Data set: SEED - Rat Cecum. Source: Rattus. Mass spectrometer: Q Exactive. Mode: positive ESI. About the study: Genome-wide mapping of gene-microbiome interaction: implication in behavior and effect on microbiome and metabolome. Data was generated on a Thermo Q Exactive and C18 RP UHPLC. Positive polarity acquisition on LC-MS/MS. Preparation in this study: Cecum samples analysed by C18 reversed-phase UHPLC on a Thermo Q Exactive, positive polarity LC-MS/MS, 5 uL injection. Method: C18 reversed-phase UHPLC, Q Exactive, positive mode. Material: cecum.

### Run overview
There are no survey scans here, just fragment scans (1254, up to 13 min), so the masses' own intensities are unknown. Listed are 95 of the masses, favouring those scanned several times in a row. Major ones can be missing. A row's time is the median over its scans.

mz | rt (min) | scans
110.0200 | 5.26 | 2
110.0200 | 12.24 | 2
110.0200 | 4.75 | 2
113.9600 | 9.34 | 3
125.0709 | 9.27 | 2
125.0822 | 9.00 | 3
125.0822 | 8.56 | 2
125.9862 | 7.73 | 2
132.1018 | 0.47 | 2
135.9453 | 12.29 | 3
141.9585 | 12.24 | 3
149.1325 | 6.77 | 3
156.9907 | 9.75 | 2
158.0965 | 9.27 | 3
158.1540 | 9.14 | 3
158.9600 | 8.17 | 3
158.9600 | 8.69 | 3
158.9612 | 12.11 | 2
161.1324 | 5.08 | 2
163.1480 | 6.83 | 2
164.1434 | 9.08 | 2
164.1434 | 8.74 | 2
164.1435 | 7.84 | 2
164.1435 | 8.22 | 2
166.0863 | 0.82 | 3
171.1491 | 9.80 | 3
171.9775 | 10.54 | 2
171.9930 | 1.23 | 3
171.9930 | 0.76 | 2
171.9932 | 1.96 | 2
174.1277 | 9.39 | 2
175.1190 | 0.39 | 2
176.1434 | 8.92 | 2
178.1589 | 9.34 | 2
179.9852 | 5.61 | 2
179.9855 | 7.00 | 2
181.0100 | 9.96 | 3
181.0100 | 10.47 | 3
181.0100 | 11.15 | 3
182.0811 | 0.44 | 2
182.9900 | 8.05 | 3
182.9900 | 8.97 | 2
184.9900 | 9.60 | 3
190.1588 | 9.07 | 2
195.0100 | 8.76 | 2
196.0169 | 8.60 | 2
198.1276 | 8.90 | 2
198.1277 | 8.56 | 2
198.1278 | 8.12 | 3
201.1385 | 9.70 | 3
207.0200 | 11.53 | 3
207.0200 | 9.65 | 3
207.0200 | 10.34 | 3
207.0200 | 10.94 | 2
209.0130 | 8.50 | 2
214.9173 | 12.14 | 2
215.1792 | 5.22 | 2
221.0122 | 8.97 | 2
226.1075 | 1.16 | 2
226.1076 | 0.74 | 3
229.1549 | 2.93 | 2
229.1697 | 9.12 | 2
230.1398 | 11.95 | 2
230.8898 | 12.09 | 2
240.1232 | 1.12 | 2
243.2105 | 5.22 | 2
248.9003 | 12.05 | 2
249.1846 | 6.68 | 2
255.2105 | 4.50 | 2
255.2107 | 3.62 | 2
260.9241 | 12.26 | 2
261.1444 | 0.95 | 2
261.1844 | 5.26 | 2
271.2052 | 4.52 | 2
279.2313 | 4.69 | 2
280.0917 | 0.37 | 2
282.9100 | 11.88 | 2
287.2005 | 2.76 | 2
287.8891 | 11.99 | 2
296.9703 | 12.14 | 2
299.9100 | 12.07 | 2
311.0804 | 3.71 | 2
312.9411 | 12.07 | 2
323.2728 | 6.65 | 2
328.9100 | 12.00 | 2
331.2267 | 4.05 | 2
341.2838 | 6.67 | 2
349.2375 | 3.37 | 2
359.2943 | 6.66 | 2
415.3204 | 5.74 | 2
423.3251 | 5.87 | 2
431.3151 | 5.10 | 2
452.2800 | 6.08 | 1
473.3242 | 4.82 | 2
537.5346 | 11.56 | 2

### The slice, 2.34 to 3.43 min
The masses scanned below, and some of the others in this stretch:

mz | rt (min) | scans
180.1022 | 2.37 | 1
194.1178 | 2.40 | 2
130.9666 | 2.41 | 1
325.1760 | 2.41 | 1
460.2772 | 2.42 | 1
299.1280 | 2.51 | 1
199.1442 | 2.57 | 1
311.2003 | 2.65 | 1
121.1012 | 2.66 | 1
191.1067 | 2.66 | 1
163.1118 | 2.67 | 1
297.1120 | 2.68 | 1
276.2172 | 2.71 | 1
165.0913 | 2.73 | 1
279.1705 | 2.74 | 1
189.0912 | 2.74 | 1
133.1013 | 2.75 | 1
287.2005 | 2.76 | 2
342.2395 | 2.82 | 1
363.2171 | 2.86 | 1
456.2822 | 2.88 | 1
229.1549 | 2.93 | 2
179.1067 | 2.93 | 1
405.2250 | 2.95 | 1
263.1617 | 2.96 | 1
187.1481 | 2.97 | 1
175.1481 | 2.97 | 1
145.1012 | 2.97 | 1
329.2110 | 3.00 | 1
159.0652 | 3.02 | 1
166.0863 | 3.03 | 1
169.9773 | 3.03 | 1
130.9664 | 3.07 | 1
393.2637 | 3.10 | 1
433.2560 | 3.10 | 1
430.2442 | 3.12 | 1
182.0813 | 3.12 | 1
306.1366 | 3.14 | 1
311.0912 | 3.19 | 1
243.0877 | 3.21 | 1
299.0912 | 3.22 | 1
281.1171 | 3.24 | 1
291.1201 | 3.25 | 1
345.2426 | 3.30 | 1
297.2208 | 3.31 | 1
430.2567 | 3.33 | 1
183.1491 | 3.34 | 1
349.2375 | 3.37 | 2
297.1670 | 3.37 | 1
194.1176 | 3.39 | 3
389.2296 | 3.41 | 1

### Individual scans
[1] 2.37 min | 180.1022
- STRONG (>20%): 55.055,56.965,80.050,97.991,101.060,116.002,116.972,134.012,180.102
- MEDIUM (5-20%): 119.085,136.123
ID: Best ion formula, uncertain: C10H14NO2+.

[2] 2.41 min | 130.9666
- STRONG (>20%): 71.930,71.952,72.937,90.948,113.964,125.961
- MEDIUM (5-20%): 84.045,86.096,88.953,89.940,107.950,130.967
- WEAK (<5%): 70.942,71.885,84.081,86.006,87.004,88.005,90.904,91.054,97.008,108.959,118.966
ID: Reads as inorganic or metal-containing ion. Estimated probability 0.80.

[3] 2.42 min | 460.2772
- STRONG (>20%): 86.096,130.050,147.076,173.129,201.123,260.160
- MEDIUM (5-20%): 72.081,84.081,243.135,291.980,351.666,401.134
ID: Likely formula C20H37N5O7 ([M+H]+, ion C20H38N5O7+). Estimated probability 0.84.
Peak formulas, by exact mass:
  m/z 72.081 C4H10N+
  m/z 84.081 C5H10N+
  m/z 86.096 C5H12N+
  m/z 130.050 C5H8NO3+
  m/z 147.076 C5H11N2O3+
  m/z 173.129 C8H17N2O2+
  m/z 201.123 C9H17N2O3+
  m/z 243.135 C11H19N2O4+
  m/z 260.160 C11H22N3O4+

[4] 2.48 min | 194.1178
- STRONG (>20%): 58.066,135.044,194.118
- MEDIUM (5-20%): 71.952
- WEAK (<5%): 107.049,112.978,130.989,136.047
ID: Likely formula C11H16NO2 ([M]+, ion C11H16NO2+). Estimated probability 0.80.
Possible structures for C11H16NO2 [M]+ (probability):
  48% (4-carboxyphenyl)methyl-trimethylazanium, C[N+](C)(C)Cc1ccc(C(=O)O)cc1
  3% (3-carboxyphenyl)methyl-trimethylazanium, C[N+](C)(C)Cc1cccc(C(=O)O)c1
  49% other
Peak formulas, by exact mass:
  m/z 58.066 C3H8N+
  m/z 107.049 C7H7O+ loss of C4H9NO
  m/z 135.044 C8H7O2+ loss of C3H9N
  m/z 194.118 C11H16NO2+ precursor

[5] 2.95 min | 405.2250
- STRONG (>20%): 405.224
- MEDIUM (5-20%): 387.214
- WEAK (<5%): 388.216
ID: Likely formula C21H34O6 ([M+Na]+, ion C21H34NaO6+). Estimated probability 0.98.
Possible structures for C21H34O6 [M+Na]+ (probability):
  16% Sarcostin, CC(O)C1(O)CCC2(O)C3(O)CC=C4CC(O)CCC4(C)C3CC(O)C12C
  3% CC(O)C1(O)CCC2(O)C3CC=C4CC(O)CCC4(C)C3C(O)C2(O)C1C
  81% other
Peak formulas, by exact mass:
  m/z 387.214 C21H32NaO5+ loss of H2O
  m/z 405.224 C21H34NaO6+ precursor

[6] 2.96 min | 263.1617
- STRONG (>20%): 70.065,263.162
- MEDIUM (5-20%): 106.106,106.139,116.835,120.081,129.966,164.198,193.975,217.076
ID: Low-mass fragments fit 70.065 C4H8N+. No confident formula. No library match.

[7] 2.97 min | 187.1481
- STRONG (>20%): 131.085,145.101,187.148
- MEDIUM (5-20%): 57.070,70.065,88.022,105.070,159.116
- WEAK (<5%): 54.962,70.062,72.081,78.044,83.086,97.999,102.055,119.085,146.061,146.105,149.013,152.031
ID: Precursor loses C3H6 to 145.101, C4H8 to 131.085. Low-mass fragments fit 159.116 C12H15+, 145.101 C11H13+, 131.085 C10H11+, 105.070 C8H9+, 57.070 C4H9+. No confident formula. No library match.

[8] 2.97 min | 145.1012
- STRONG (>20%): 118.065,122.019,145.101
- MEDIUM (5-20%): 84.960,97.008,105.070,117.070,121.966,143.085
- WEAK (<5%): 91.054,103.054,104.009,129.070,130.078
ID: Composition C11H13+; not identified further. May be an in-source fragment. Some main peaks are unassigned, so the spectrum may be mixed.

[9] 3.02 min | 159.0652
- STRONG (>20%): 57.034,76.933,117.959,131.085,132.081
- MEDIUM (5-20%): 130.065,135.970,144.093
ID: Best ion formula, uncertain: C7H11O4+. A better scan would help confirm this.

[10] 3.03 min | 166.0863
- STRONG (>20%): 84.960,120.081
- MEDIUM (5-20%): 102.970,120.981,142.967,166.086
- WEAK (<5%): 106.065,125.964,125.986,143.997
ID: Composition C9H12NO2+; not identified further. Some main peaks are unassigned, so the spectrum may be mixed.

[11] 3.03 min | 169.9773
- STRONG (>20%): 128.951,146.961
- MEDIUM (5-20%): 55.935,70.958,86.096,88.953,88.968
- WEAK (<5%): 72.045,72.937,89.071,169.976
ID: Reads as inorganic or metal-containing ion. Estimated probability 0.80.

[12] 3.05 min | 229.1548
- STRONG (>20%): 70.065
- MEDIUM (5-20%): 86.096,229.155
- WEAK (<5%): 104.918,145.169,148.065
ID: Best ion formula, uncertain: C11H21N2O3+. Estimated probability 0.69. Likely class: Carboxylic acids and derivatives.
Possible structures for C11H20N2O3 [M+H]+ (probability):
  43% Pro-ile, CCC(C)C(NC(=O)C1CCCN1)C(=O)O
  57% other
Peak formulas, by exact mass:
  m/z 70.065 C4H8N+
  m/z 86.096 C5H12N+
  m/z 229.155 C11H21N2O3+ precursor

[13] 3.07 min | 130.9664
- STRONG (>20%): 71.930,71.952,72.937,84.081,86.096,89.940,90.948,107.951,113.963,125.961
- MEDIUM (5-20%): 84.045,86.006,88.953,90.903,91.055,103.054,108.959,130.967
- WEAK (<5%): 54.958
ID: Reads as inorganic or metal-containing ion. Estimated probability 0.80.

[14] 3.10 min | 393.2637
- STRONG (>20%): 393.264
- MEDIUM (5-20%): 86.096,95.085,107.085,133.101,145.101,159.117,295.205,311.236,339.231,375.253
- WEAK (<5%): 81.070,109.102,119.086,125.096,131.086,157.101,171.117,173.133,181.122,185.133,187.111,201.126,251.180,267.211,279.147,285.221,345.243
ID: Precursor loses H2O to 375.253. Low-mass fragments fit 173.133 C13H17+, 171.117 C13H15+, 159.117 C12H15+, 157.101 C12H13+, 145.101 C11H13+, 133.101 C10H13+, 131.086 C10H11+, 125.096 C8H13O+, 119.086 C9H11+, 109.102 C8H13+, 107.085 C8H11+, 95.085 C7H11+, 86.096 C5H12N+, 81.070 C6H9+. No confident formula. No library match.

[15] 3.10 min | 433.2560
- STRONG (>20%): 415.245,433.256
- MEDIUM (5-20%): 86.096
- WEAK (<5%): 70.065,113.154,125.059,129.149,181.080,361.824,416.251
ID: Precursor loses H2O to 415.245. Low-mass fragments fit 86.096 C5H12N+, 70.065 C4H8N+. No confident formula. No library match.

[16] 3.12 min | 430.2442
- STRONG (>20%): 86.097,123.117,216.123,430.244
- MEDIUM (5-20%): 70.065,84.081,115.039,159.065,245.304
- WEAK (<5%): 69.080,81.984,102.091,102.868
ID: Best ion formula, uncertain: C21H36NO8+. Estimated probability 0.58.
Possible structures for C21H35NO8 [M+H]+ (probability):
  14% CC1(C)CC(OC(=O)CCCC(=O)O)CC(C)(C)N1CCOC(=O)CCCC(=O)O (in silico)
  86% other
Peak formulas, by exact mass:
  m/z 70.065 C4H8N+
  m/z 84.081 C5H10N+
  m/z 86.097 C5H12N+
  m/z 102.091 C5H12NO+
  m/z 115.039 C5H7O3+
  m/z 123.117 C9H15+
  m/z 159.065 C7H11O4+
  m/z 216.123 C10H18NO4+
  m/z 430.244 C21H36NO8+ precursor

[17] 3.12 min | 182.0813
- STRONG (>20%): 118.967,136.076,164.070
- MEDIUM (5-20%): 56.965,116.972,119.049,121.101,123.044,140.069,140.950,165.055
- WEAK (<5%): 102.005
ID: Likely formula C9H11NO3 ([M+H]+, ion C9H12NO3+). Estimated probability 0.87.
Possible structures for C9H11NO3 [M+H]+ (probability):
  13% Tyrosine, NC(Cc1ccc(O)cc1)C(=O)O
  87% other
Peak formulas, by exact mass:
  m/z 119.049 C8H7O+ loss of CH5NO2
  m/z 123.044 C7H7O2+ loss of C2H5NO
  m/z 136.076 C8H10NO+ loss of CH2O2
  m/z 164.070 C9H10NO2+ loss of H2O
  m/z 165.055 C9H9O3+ loss of NH3

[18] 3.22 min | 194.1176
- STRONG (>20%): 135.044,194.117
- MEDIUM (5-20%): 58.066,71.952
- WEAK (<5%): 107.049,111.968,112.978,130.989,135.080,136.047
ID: Likely formula C11H16NO2 ([M]+, ion C11H16NO2+). Estimated probability 0.81.
Possible structures for C11H16NO2 [M]+ (probability):
  48% (4-carboxyphenyl)methyl-trimethylazanium, C[N+](C)(C)Cc1ccc(C(=O)O)cc1
  3% (3-carboxyphenyl)methyl-trimethylazanium, C[N+](C)(C)Cc1cccc(C(=O)O)c1
  49% other
Peak formulas, by exact mass:
  m/z 58.066 C3H8N+
  m/z 107.049 C7H7O+ loss of C4H9NO
  m/z 135.044 C8H7O2+ loss of C3H9N
  m/z 194.117 C11H16NO2+ precursor

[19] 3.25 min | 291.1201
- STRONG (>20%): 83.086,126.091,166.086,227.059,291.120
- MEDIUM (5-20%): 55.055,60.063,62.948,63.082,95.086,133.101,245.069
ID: Best ion formula, uncertain: C14H20NaO5+. A better scan would help confirm this.

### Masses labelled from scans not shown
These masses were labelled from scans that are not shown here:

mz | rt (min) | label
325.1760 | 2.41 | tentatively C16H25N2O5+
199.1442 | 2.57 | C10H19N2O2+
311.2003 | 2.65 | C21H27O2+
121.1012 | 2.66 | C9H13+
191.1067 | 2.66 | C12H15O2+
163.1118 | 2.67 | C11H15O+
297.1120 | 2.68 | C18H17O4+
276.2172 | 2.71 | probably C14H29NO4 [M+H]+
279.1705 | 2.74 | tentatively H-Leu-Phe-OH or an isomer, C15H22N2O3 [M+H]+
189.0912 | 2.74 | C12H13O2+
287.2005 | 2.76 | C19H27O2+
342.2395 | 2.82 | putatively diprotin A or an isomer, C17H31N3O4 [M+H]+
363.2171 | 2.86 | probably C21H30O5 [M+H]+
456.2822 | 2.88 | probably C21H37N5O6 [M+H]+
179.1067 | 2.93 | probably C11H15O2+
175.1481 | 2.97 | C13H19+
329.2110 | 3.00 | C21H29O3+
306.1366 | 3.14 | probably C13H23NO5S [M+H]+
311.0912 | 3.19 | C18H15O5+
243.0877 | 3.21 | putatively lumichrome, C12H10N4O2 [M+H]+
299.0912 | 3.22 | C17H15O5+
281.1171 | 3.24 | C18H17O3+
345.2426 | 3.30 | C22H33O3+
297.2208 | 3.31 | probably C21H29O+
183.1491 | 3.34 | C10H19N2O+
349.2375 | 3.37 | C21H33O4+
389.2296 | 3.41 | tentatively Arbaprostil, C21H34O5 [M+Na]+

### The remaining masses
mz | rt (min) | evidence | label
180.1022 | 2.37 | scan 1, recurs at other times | tentatively C10H14NO2+ (perhaps background, or a peak's tail)
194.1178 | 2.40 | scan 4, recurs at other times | probably C11H16NO2 [M]+ (perhaps background, or a peak's tail)
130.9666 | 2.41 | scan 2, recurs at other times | probably an inorganic or metal-containing ion (perhaps background, or a peak's tail)
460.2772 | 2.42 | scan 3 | probably C20H37N5O7 [M+H]+
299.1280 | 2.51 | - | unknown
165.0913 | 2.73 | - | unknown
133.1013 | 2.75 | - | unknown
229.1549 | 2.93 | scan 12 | tentatively C11H21N2O3+
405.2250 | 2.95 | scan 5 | probably C21H34O6 [M+Na]+
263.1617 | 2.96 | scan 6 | unknown
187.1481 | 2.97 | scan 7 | unknown
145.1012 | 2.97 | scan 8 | probably C11H13+ (the spectrum may be mixed)
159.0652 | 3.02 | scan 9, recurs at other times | tentatively C7H11O4+ (perhaps background, or a peak's tail)
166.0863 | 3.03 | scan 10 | probably C9H12NO2+ (the spectrum may be mixed)
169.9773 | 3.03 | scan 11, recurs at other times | probably an inorganic or metal-containing ion (perhaps background, or a peak's tail)
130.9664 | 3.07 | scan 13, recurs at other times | probably an inorganic or metal-containing ion (perhaps background, or a peak's tail)
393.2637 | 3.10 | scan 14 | unknown
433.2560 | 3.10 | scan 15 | unknown
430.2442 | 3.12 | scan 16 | tentatively C21H36NO8+
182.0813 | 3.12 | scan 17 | probably C9H11NO3 [M+H]+
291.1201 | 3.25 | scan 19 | tentatively C14H20NaO5+
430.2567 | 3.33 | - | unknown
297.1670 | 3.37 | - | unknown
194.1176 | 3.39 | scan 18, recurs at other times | probably C11H16NO2 [M]+ (perhaps background, or a peak's tail)